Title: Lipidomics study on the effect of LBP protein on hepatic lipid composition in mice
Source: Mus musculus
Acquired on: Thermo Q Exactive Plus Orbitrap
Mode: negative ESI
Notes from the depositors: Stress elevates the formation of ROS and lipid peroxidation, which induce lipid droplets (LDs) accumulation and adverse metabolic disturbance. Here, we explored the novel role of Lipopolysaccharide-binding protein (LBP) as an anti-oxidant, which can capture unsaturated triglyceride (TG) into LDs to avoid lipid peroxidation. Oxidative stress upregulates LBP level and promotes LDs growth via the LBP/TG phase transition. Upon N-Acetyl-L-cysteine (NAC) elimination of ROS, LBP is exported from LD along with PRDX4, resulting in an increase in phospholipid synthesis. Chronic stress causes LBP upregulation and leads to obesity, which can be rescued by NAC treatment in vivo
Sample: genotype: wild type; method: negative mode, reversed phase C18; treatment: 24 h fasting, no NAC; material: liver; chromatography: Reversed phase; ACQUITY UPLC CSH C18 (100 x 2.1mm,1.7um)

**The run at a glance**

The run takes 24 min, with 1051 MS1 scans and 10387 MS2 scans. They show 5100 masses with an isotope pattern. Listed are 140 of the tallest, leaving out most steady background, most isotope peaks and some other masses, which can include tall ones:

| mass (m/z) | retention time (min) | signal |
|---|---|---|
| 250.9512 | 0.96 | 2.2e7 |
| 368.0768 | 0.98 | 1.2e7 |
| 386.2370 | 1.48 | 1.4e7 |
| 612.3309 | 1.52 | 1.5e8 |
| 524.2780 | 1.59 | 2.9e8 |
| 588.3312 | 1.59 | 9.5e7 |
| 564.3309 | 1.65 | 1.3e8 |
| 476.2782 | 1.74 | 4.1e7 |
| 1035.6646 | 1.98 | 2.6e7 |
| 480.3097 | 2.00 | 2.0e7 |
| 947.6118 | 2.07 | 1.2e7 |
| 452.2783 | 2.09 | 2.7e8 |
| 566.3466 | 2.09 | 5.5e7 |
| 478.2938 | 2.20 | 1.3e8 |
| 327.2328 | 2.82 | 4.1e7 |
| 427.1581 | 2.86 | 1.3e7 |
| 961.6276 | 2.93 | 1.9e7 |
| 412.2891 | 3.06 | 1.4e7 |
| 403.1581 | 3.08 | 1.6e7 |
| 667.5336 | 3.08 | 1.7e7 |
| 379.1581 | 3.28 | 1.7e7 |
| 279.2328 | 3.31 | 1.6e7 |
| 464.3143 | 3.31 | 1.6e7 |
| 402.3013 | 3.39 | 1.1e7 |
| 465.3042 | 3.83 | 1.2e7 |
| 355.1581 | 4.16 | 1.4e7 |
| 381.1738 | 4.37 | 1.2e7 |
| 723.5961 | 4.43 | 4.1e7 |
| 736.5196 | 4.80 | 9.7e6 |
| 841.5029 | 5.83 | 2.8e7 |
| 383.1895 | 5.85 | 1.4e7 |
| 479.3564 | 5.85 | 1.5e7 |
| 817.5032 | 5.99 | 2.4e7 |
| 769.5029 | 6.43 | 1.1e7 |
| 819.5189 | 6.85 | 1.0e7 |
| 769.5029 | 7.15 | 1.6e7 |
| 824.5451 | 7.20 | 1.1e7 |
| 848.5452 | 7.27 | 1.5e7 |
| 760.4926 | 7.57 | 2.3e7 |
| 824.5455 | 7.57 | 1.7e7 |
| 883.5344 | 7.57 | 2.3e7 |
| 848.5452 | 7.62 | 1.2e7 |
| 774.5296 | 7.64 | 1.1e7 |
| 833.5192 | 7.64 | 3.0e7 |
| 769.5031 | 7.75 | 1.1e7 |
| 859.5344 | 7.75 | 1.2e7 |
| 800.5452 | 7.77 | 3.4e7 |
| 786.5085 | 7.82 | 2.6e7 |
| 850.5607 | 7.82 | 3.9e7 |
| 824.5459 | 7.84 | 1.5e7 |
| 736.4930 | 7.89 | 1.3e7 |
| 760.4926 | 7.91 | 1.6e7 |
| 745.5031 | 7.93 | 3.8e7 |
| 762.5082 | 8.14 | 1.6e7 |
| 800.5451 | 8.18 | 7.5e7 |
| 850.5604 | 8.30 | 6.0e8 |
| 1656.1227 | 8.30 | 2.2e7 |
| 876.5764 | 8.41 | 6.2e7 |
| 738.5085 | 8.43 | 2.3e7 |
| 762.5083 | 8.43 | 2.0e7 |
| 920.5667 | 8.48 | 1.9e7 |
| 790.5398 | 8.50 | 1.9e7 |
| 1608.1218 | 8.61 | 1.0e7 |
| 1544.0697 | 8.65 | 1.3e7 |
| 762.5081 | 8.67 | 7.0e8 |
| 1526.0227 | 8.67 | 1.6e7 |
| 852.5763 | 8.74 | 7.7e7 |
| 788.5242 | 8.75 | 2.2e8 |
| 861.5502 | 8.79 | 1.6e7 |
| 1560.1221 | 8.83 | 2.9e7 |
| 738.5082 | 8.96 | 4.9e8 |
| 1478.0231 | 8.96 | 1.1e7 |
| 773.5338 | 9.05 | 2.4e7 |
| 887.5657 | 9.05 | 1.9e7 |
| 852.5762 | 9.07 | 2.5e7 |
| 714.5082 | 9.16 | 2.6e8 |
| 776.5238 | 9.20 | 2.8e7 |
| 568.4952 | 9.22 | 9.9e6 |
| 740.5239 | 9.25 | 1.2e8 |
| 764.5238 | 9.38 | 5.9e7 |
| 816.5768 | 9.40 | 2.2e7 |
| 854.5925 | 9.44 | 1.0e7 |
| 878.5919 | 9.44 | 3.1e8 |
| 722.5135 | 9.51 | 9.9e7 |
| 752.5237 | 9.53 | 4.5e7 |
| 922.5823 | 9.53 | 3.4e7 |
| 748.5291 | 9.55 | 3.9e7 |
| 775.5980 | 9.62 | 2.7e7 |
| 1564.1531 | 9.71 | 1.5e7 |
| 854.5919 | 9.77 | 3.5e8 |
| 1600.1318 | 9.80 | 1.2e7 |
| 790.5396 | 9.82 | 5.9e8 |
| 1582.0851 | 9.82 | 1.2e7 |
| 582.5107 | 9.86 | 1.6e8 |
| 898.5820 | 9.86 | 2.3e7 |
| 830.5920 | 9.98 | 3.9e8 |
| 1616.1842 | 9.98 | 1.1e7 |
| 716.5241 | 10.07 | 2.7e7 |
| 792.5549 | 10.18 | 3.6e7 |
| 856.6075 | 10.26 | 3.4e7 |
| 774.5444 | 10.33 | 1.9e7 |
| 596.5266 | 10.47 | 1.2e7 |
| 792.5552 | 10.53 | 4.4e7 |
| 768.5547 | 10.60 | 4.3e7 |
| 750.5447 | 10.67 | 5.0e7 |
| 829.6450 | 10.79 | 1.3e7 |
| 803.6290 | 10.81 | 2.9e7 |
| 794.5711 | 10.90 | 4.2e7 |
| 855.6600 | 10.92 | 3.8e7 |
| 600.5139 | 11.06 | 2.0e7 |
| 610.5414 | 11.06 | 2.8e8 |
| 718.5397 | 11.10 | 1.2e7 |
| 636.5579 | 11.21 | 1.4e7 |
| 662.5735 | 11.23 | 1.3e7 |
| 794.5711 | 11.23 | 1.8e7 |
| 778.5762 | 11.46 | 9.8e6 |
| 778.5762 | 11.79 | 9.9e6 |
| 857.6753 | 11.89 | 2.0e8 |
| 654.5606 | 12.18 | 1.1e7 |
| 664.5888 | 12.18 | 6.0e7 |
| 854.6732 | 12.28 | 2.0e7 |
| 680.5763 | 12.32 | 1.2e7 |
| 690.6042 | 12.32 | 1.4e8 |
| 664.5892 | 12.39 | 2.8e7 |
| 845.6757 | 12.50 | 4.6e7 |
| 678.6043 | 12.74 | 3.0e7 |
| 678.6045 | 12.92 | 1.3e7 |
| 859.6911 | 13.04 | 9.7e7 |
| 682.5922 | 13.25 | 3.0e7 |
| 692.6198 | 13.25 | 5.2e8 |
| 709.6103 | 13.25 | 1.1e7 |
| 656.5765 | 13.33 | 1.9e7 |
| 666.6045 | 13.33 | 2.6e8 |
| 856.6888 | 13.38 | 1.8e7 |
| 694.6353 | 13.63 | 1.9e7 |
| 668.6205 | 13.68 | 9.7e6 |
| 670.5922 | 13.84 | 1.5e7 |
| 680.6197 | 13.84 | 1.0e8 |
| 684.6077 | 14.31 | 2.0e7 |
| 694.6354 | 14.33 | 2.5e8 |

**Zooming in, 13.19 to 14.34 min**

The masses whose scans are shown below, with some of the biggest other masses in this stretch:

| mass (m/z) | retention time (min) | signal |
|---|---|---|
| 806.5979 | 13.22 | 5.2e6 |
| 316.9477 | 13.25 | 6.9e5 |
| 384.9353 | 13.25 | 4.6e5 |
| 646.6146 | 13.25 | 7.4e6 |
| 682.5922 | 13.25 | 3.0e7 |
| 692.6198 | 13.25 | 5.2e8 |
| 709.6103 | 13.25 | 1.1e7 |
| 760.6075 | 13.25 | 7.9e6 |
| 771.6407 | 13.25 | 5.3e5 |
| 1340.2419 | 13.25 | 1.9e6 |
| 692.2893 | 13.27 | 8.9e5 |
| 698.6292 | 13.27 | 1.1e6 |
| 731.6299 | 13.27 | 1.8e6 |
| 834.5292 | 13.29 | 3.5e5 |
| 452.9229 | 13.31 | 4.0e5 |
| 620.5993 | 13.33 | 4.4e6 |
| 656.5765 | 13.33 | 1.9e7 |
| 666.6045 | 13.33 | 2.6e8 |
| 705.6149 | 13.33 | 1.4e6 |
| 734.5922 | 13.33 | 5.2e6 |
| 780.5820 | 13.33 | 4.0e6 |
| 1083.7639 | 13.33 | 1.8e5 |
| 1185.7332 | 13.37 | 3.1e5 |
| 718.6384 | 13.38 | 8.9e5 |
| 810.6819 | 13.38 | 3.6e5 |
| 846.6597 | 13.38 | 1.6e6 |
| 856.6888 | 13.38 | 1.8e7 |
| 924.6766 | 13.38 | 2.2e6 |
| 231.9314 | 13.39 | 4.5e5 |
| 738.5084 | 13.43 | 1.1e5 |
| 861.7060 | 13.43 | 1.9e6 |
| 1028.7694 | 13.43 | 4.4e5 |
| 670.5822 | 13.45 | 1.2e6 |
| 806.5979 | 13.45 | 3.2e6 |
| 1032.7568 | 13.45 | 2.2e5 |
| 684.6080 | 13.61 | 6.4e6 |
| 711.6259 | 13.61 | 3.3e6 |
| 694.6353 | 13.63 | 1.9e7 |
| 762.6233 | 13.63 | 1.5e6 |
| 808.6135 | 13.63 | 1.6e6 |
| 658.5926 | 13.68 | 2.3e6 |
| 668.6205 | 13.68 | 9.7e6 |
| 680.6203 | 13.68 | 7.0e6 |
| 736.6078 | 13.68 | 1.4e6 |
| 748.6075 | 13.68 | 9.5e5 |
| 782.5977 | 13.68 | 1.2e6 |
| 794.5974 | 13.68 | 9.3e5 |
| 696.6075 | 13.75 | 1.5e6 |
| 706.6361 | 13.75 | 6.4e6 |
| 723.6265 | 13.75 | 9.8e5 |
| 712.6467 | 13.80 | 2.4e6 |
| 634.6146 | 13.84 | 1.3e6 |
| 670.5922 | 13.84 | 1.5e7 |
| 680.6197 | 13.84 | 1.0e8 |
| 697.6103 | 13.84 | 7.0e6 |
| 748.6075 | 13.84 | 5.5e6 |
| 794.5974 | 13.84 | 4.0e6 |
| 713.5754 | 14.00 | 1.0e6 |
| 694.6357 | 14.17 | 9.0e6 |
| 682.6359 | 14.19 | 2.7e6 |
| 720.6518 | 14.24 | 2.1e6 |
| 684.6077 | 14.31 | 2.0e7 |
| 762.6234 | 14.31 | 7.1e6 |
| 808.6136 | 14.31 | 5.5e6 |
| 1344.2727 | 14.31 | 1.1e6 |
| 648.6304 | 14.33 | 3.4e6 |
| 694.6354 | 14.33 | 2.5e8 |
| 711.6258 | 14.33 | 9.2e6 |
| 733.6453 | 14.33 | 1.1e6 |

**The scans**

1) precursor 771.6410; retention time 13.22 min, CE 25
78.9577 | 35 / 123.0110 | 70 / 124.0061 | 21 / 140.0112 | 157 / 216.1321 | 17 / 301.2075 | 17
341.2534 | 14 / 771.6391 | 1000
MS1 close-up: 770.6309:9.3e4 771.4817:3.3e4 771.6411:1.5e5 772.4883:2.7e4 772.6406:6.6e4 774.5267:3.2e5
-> Likely formula C44H89N2O6P ([M-H]-, ion C44H88N2O6P-). Likely class: Organic phosphoric acids and derivatives.

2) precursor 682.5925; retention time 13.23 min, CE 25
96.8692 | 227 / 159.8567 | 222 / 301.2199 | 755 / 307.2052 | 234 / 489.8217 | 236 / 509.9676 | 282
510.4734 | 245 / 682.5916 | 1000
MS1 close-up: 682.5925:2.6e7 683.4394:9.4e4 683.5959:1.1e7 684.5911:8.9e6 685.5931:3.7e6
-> Best ion formula, uncertain: C42H81ClNO3-. Another ion of the same compound would help confirm this.

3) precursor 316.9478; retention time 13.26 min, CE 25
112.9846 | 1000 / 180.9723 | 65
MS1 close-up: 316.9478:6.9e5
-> Reads as inorganic or metal-containing ion.

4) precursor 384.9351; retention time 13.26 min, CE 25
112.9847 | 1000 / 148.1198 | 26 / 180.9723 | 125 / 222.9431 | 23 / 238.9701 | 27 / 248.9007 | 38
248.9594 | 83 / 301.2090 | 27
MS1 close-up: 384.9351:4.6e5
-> Likely salt cluster ion: C6O6F9Na2-.

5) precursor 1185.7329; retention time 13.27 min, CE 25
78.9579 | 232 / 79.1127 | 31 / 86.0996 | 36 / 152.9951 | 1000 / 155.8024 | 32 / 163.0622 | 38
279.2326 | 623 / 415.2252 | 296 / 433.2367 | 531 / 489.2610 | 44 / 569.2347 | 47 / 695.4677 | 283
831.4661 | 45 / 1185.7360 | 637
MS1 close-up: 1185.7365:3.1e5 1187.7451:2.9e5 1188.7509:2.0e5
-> Likely formula C63H112O16P2 ([M-H]-, ion C63H111O16P2-).
Chance of each structure for C63H112O16P2 [M-H]-: 0.43 CCCCCC=CCC=CCCCCCCCC(=O)OCC(O)COP(=O)(O)OCC(O)COP(=O)(O)OCC(COC(=O)CCCCCCCC=CCC=CCCCCC)OC(=O)CCCCCCCC=CCC=CCCCCC | 0.15 1,2,2'-trilinoleoyl-,1'-monolysocardiolipin, CCCCCC=CCC=CCCCCCCCC(=O)OCC(COP(=O)(O)OCC(O)COP(=O)(O)OCC(CO)OC(=O)CCCCCCCC=CCC=CCCCCC)OC(=O)CCCCCCCC=CCC=CCCCCC | 0.42 something else

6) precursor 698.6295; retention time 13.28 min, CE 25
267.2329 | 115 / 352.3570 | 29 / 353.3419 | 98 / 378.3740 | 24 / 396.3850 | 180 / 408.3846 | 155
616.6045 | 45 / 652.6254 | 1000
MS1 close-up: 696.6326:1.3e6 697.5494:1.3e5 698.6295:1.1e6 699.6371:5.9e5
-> Peaks explained: 652.6254 C41H82NO4-, 408.3846 C26H50NO2-, 396.3850 C25H50NO2-, 267.2329 C17H31O2-. The ion is C42H84NO6-. Likely class: Sphingolipids.

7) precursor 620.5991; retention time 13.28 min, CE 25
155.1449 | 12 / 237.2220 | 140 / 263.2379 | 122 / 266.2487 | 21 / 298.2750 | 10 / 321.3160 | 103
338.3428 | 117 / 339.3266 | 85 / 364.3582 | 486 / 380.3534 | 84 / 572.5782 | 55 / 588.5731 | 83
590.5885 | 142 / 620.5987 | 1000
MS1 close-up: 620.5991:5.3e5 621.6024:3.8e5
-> The precursor loses CH2O (formaldehyde) to 590.5885. [M-H]- of C40H79NO3. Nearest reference: Cer 40:1;O2; the fit is partial. Belongs to ceramide.

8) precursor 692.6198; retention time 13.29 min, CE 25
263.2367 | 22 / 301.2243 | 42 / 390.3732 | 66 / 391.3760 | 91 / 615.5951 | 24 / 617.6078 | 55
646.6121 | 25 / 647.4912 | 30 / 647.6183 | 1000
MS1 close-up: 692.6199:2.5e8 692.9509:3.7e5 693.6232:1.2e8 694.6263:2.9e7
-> Comes out with scan 2, and the two masses fit one molecule, C42H81NO3, as [M+Cl]- there and [M+HCOO]- here. So this ion is probably C43H82NO5-.

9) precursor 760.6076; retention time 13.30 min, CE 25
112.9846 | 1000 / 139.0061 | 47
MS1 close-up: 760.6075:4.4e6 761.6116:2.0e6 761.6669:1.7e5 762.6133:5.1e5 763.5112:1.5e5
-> Elutes with scan 2, and together they fit one molecule, C42H81NO3, as [M+Cl]- there and [M+CF3COO]- here. Without that clue: Best ion formula, uncertain: C44H83NNaO7-. Another ion of the same compound would help confirm this.

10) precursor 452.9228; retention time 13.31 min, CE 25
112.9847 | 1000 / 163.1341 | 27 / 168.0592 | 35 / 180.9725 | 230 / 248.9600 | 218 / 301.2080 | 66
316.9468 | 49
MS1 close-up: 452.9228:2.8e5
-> Reads as inorganic or metal-containing ion.

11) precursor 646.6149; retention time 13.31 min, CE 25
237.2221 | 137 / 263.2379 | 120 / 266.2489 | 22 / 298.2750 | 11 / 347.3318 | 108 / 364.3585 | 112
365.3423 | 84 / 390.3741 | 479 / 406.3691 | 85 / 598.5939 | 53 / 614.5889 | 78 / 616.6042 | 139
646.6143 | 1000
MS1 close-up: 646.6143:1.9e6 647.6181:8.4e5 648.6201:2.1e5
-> Elutes with scan 2, and together they fit one molecule, C42H81NO3, as [M+Cl]- there and [M-H]- here. The ion is then C42H80NO3-.

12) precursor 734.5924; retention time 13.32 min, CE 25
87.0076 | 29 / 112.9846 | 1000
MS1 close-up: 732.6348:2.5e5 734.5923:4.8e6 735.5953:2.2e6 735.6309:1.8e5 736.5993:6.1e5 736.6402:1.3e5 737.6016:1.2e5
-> Comes out with scan 7, and together they fit one molecule, C40H79NO3, as [M-H]- there and [M+CF3COO]- here. Going by this scan only: The ion is C42H81NNaO7-. Another ion of the same compound would help confirm this.

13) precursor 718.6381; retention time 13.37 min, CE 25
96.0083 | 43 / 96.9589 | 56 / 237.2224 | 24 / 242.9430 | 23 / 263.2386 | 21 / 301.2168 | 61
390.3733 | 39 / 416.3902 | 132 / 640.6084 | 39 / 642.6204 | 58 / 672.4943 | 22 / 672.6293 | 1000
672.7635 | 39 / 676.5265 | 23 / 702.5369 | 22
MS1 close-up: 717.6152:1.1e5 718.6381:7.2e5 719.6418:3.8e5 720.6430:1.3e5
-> Peaks explained: 672.6293 C44H82NO3-, 416.3902 C28H50NO-. A weak lead: Cer 44:3;O2, C44H83NO3, [M+HCOO]-.

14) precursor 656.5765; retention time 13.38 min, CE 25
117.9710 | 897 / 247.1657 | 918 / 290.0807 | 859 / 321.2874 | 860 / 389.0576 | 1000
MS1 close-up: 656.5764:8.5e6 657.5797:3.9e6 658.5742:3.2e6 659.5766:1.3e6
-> Appears at about the same time as scan 7, and together they fit one molecule, C40H79NO3, as [M-H]- there and [M+Cl]- here. The ion is then C40H79ClNO3-.

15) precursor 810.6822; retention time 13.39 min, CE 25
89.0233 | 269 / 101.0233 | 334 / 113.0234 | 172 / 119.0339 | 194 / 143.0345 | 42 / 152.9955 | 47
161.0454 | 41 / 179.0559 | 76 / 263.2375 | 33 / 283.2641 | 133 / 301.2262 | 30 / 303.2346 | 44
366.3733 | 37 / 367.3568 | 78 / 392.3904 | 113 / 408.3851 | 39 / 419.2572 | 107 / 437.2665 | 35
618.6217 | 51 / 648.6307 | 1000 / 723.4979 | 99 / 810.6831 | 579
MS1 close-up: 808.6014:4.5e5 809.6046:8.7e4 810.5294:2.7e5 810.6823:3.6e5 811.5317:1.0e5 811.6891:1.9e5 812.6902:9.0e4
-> Peaks explained: 648.6307 C42H82NO3-, 119.0339 C4H7O4-, 113.0234 C5H5O3-. Lipid HexCer 42:1;O2 (C48H93NO8, [M-H]-); chains and positions are not fixed.

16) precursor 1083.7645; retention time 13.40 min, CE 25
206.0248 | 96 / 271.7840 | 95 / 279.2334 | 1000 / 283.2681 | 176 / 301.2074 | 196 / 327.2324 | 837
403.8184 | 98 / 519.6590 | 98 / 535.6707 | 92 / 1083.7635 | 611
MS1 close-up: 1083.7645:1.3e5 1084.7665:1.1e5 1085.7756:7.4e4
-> Peaks explained: 327.2324 C22H31O2-, 279.2334 C18H31O2-. Likely formula C64H109O11P ([M-H]-, ion C64H108O11P-). Likely class: Glycerophospholipids.

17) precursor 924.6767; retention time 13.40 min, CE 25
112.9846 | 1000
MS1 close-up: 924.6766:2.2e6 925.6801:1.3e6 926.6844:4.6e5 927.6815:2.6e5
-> Comes out with scan 15, and together they fit one molecule, C48H93NO8, as [M-H]- there and [M+CF3COO]- here. Without that clue: The ion is C50H95NNaO12-. Another ion of the same compound would help confirm this.

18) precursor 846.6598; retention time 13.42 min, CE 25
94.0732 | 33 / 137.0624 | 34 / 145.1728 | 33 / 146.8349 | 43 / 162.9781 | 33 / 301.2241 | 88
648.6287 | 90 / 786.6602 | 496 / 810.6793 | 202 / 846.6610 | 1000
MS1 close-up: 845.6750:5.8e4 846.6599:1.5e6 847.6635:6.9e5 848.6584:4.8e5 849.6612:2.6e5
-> Elutes with scan 15, and together they fit one molecule, C48H93NO8, as [M-H]- there and [M+Cl]- here. That would make the ion C48H93ClNO8-.

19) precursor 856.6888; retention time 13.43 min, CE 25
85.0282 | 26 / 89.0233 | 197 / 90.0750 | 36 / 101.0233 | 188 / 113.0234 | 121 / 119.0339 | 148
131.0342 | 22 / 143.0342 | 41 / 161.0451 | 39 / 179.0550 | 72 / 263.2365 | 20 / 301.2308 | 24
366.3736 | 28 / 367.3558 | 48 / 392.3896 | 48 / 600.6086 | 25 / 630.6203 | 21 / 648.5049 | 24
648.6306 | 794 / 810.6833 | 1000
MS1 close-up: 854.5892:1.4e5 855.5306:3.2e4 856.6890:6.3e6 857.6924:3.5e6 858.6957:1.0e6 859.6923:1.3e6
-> Elutes with scan 15, and together they fit one molecule, C48H93NO8, as [M-H]- there and [M+HCOO]- here. The ion is then C49H94NO10-.

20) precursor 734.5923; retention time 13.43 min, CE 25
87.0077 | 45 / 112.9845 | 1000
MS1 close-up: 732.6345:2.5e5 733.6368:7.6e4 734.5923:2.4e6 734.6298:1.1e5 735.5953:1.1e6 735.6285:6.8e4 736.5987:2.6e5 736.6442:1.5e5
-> Elutes with scan 7, and the two masses fit one molecule, C40H79NO3, as [M-H]- there and [M+CF3COO]- here. A weak lead: Cer 40:1;O2, C40H79NO3, [M+CF3COO]-. Another ion of the same compound would help confirm this.

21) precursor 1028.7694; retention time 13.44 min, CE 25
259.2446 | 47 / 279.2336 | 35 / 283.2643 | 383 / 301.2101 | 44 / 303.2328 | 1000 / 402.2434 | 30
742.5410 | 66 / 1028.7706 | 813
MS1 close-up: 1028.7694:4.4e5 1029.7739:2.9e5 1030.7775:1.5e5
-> Assigned ions: 303.2328 C20H31O2-, 283.2643 C18H35O2-. Likely formula C61H108NO9P ([M-H]-, ion C61H107NO9P-).

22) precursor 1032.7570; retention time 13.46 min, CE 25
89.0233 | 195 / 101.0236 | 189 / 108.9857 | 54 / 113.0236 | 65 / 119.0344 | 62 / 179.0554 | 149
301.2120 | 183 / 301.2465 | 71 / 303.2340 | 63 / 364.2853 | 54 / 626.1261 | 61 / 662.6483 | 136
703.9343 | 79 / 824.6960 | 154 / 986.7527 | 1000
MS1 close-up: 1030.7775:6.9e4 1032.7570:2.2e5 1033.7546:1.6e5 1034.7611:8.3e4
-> The ion is C56H106NO15-. Likely class: Sphingolipids.

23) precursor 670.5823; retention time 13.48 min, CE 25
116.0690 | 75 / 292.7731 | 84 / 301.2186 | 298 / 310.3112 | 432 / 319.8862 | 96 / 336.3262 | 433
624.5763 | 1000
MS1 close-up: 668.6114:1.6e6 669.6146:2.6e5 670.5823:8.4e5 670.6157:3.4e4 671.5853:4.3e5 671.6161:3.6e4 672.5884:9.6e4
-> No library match. Candidate ion formulas, none certain: C40H80NO4S- 0.25. Precursor loses CH2O2 to 624.5763.

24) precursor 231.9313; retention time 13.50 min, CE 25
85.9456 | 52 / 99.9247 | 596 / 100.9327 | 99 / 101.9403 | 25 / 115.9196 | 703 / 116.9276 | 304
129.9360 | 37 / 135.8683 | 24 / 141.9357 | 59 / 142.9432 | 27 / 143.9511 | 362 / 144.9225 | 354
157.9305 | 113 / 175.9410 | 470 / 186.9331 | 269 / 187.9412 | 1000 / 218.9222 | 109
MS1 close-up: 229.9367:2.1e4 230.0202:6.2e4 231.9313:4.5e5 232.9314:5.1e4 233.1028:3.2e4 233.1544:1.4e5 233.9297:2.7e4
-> Reads as inorganic or metal-containing ion.

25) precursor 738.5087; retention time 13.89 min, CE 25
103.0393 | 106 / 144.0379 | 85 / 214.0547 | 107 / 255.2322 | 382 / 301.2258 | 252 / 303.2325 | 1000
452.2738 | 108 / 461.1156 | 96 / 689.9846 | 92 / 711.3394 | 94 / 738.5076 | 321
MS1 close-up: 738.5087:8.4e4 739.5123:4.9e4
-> Assigned ions: 303.2325 C20H31O2-, 255.2322 C16H31O2-. Likely formula C41H74NO8P ([M-H]-, ion C41H73NO8P-). Likely class: Glycerophospholipids.

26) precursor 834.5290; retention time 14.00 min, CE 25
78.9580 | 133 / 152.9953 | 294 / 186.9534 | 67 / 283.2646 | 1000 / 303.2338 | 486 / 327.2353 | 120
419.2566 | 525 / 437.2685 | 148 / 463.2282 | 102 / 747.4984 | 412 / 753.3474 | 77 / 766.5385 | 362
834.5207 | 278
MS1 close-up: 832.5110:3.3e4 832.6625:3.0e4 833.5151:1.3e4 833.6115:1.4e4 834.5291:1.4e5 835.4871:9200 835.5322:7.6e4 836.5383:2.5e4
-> Assigned product ions: 419.2566 C21H40O6P-, 283.2646 C18H35O2-, 152.9953 C3H6O5P-. The ion is C46H77NO10P-. Likely class: Glycerophospholipids.

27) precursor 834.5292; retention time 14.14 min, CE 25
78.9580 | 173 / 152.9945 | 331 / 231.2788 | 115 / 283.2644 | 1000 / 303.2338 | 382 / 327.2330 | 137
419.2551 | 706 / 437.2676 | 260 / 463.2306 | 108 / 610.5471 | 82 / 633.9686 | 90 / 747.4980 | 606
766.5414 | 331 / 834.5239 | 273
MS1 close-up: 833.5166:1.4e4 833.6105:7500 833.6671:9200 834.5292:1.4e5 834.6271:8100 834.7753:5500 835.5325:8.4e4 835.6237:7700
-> Assigned ions: 747.4980 C43H72O8P-, 283.2644 C18H35O2-. Lipid: PS 18:0_22:6 (C46H78NO10P, [M-H]-). Chain lengths come from the fragments; sn-positions and double-bond positions are open.

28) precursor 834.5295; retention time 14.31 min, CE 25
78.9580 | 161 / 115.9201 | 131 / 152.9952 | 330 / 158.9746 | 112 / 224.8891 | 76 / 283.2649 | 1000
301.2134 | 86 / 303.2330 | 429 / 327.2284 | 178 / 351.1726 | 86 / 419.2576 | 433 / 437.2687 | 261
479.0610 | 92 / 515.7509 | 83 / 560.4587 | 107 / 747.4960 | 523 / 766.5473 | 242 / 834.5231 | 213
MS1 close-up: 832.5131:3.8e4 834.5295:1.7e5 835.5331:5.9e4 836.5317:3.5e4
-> Assigned product ions: 747.4960 C43H72O8P-, 437.2687 C28H37O4-, 303.2330 C20H31O2-, 283.2649 C18H35O2-, 152.9952 C3H6O5P-, 78.9580 O3P-. The ion is C46H77NO10P-.

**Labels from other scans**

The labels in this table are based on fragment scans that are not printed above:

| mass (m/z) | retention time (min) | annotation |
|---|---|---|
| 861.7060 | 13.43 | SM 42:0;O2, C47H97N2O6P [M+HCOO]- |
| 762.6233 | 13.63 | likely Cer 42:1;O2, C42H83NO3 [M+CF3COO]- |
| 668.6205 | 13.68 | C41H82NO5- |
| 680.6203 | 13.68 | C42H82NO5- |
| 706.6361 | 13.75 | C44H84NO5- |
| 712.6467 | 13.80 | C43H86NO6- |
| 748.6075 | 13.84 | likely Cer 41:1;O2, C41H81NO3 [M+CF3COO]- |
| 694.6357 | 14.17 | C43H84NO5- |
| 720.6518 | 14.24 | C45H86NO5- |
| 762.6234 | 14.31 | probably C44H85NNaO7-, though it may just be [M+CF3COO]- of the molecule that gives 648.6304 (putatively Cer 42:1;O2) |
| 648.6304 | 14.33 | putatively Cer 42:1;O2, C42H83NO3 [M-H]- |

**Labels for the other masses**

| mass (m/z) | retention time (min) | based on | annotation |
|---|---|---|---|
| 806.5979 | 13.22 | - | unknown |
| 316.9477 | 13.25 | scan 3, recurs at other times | probably an inorganic or metal-containing ion (perhaps background, or a peak's tail) |
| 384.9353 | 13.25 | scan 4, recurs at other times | probably a salt cluster ion (perhaps background, or a peak's tail) |
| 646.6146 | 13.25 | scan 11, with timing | probably [M-H]- of the molecule that gives 692.6198 (tentatively C42H81NO3) |
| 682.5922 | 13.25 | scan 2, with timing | probably [M+Cl]- of the molecule that gives 692.6198 (tentatively C42H81NO3) |
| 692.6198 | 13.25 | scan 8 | tentatively C43H82NO5-, which with 646.6146, 682.5922, 709.6103 and 760.6075 fits [M+HCOO]- of C42H81NO3 |
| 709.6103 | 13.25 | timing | probably [M+NO3]- of the molecule that gives 692.6198 (tentatively C42H81NO3) |
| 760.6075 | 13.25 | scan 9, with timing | probably [M+HCOO+HCOONa]- of the molecule that gives 692.6198 (tentatively C42H81NO3) |
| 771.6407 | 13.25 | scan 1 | probably C44H89N2O6P [M-H]- |
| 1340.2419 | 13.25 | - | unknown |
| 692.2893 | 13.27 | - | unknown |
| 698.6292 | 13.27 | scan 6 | C42H84NO6- |
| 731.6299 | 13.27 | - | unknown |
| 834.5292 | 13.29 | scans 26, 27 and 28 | PS 18:0_22:6, C46H78NO10P [M-H]- |
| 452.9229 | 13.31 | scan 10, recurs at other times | probably an inorganic or metal-containing ion (perhaps background, or a peak's tail) |
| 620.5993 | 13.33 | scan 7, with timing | probably [M-H]- of the molecule that gives 734.5922 (tentatively Cer 40:1;O2) |
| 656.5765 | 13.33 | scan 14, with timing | probably [M+Cl]- of the molecule that gives 734.5922 (tentatively Cer 40:1;O2) |
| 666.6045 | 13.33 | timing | probably [M+HCOO]- of the molecule that gives 734.5922 (tentatively Cer 40:1;O2) |
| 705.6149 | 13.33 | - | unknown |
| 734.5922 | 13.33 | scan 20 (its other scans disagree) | tentatively Cer 40:1;O2, C40H79NO3 [M+CF3COO]- |
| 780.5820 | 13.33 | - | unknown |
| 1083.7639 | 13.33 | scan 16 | probably C64H109O11P [M-H]- |
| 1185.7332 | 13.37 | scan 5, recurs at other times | probably C63H112O16P2 [M-H]- (perhaps background, or a peak's tail) |
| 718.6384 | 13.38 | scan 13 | tentatively Cer 44:3;O2, C44H83NO3 [M+HCOO]- |
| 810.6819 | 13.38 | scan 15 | HexCer 42:1;O2, C48H93NO8 [M-H]- |
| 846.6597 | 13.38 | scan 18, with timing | probably [M+Cl]- of the molecule that gives 810.6819 (HexCer 42:1;O2) |
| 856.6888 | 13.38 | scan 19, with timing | probably [M+HCOO]- of the molecule that gives 810.6819 (HexCer 42:1;O2) |
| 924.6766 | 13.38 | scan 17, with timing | probably C50H95NNaO12-, though it may just be [M+CF3COO]- of the molecule that gives 810.6819 (HexCer 42:1;O2) |
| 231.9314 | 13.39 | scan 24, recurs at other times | probably an inorganic or metal-containing ion (perhaps background, or a peak's tail) |
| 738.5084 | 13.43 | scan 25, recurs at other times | probably C41H74NO8P [M-H]- (perhaps background, or a peak's tail) |
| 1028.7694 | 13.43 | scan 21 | probably C61H108NO9P [M-H]- |
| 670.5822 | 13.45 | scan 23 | unknown |
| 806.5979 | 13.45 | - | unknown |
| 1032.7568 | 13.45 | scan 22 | C56H106NO15- |
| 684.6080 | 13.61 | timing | probably [M+Cl]- of the molecule that gives 762.6233 (likely Cer 42:1;O2) |
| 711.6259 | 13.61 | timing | probably [M+NO3]- of the molecule that gives 762.6233 (likely Cer 42:1;O2) |
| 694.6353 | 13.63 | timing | probably [M+HCOO]- of the molecule that gives 762.6233 (likely Cer 42:1;O2) |
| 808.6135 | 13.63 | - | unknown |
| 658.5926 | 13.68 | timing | probably [M+Cl]- of the molecule that gives 668.6205 (C40H81NO3) |
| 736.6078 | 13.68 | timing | probably [M+HCOO+HCOONa]- of the molecule that gives 668.6205 (C40H81NO3) |
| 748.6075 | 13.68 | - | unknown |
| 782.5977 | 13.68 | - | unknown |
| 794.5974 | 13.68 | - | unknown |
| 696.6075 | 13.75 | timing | probably [M+Cl]- of the molecule that gives 706.6361 (C43H83NO3) |
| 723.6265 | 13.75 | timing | probably [M+NO3]- of the molecule that gives 706.6361 (C43H83NO3) |
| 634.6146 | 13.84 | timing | probably [M-H]- of the molecule that gives 748.6075 (likely Cer 41:1;O2) |
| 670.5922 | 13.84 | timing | probably [M+Cl]- of the molecule that gives 748.6075 (likely Cer 41:1;O2) |
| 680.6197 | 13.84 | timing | probably [M+HCOO]- of the molecule that gives 748.6075 (likely Cer 41:1;O2) |
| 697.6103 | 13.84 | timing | probably [M+NO3]- of the molecule that gives 748.6075 (likely Cer 41:1;O2) |
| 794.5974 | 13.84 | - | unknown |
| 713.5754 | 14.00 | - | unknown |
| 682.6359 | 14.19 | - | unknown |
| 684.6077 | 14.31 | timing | probably [M+Cl]- of the molecule that gives 648.6304 (putatively Cer 42:1;O2) |
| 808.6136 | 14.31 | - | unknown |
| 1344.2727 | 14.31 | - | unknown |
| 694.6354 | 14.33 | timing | probably [M+HCOO]- of the molecule that gives 648.6304 (putatively Cer 42:1;O2) |
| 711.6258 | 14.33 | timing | probably [M+NO3]- of the molecule that gives 648.6304 (putatively Cer 42:1;O2) |
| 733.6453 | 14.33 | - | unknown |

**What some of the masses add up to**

- At 13.25 min, 5 masses probably come from one molecule, C42H81NO3: 692.6198 [M+HCOO]-, 646.6146 [M-H]-, 682.5922 [M+Cl]-, 709.6103 [M+NO3]- and 760.6075 [M+HCOO+HCOONa]-.
- At 13.33 min, 4 masses probably come from one molecule, tentatively Cer 40:1;O2 (C40H79NO3): 734.5922 [M+CF3COO]-, 620.5993 [M-H]-, 666.6045 [M+HCOO]- and 656.5765 [M+Cl]-.
- At 13.38 min, 3 masses probably come from one molecule, HexCer 42:1;O2 (C48H93NO8): 810.6819 [M-H]-, 856.6888 [M+HCOO]- and 846.6597 [M+Cl]-.
- At 13.63 min, 4 masses probably come from one molecule, likely Cer 42:1;O2 (C42H83NO3): 762.6233 [M+CF3COO]-, 694.6353 [M+HCOO]-, 684.6080 [M+Cl]- and 711.6259 [M+NO3]-.
- At 13.68 min, 3 masses probably come from one molecule, C40H81NO3: 668.6205 [M+HCOO]-, 658.5926 [M+Cl]- and 736.6078 [M+HCOO+HCOONa]-.
- At 13.75 min, 3 masses probably come from one molecule, C43H83NO3: 706.6361 [M+HCOO]-, 696.6075 [M+Cl]- and 723.6265 [M+NO3]-.
- At 13.84 min, 5 masses probably come from one molecule, likely Cer 41:1;O2 (C41H81NO3): 748.6075 [M+CF3COO]-, 634.6146 [M-H]-, 680.6197 [M+HCOO]-, 670.5922 [M+Cl]- and 697.6103 [M+NO3]-.
- At 14.33 min, 4 masses probably come from one molecule, putatively Cer 42:1;O2 (C42H83NO3): 648.6304 [M-H]-, 694.6354 [M+HCOO]-, 684.6077 [M+Cl]- and 711.6258 [M+NO3]-.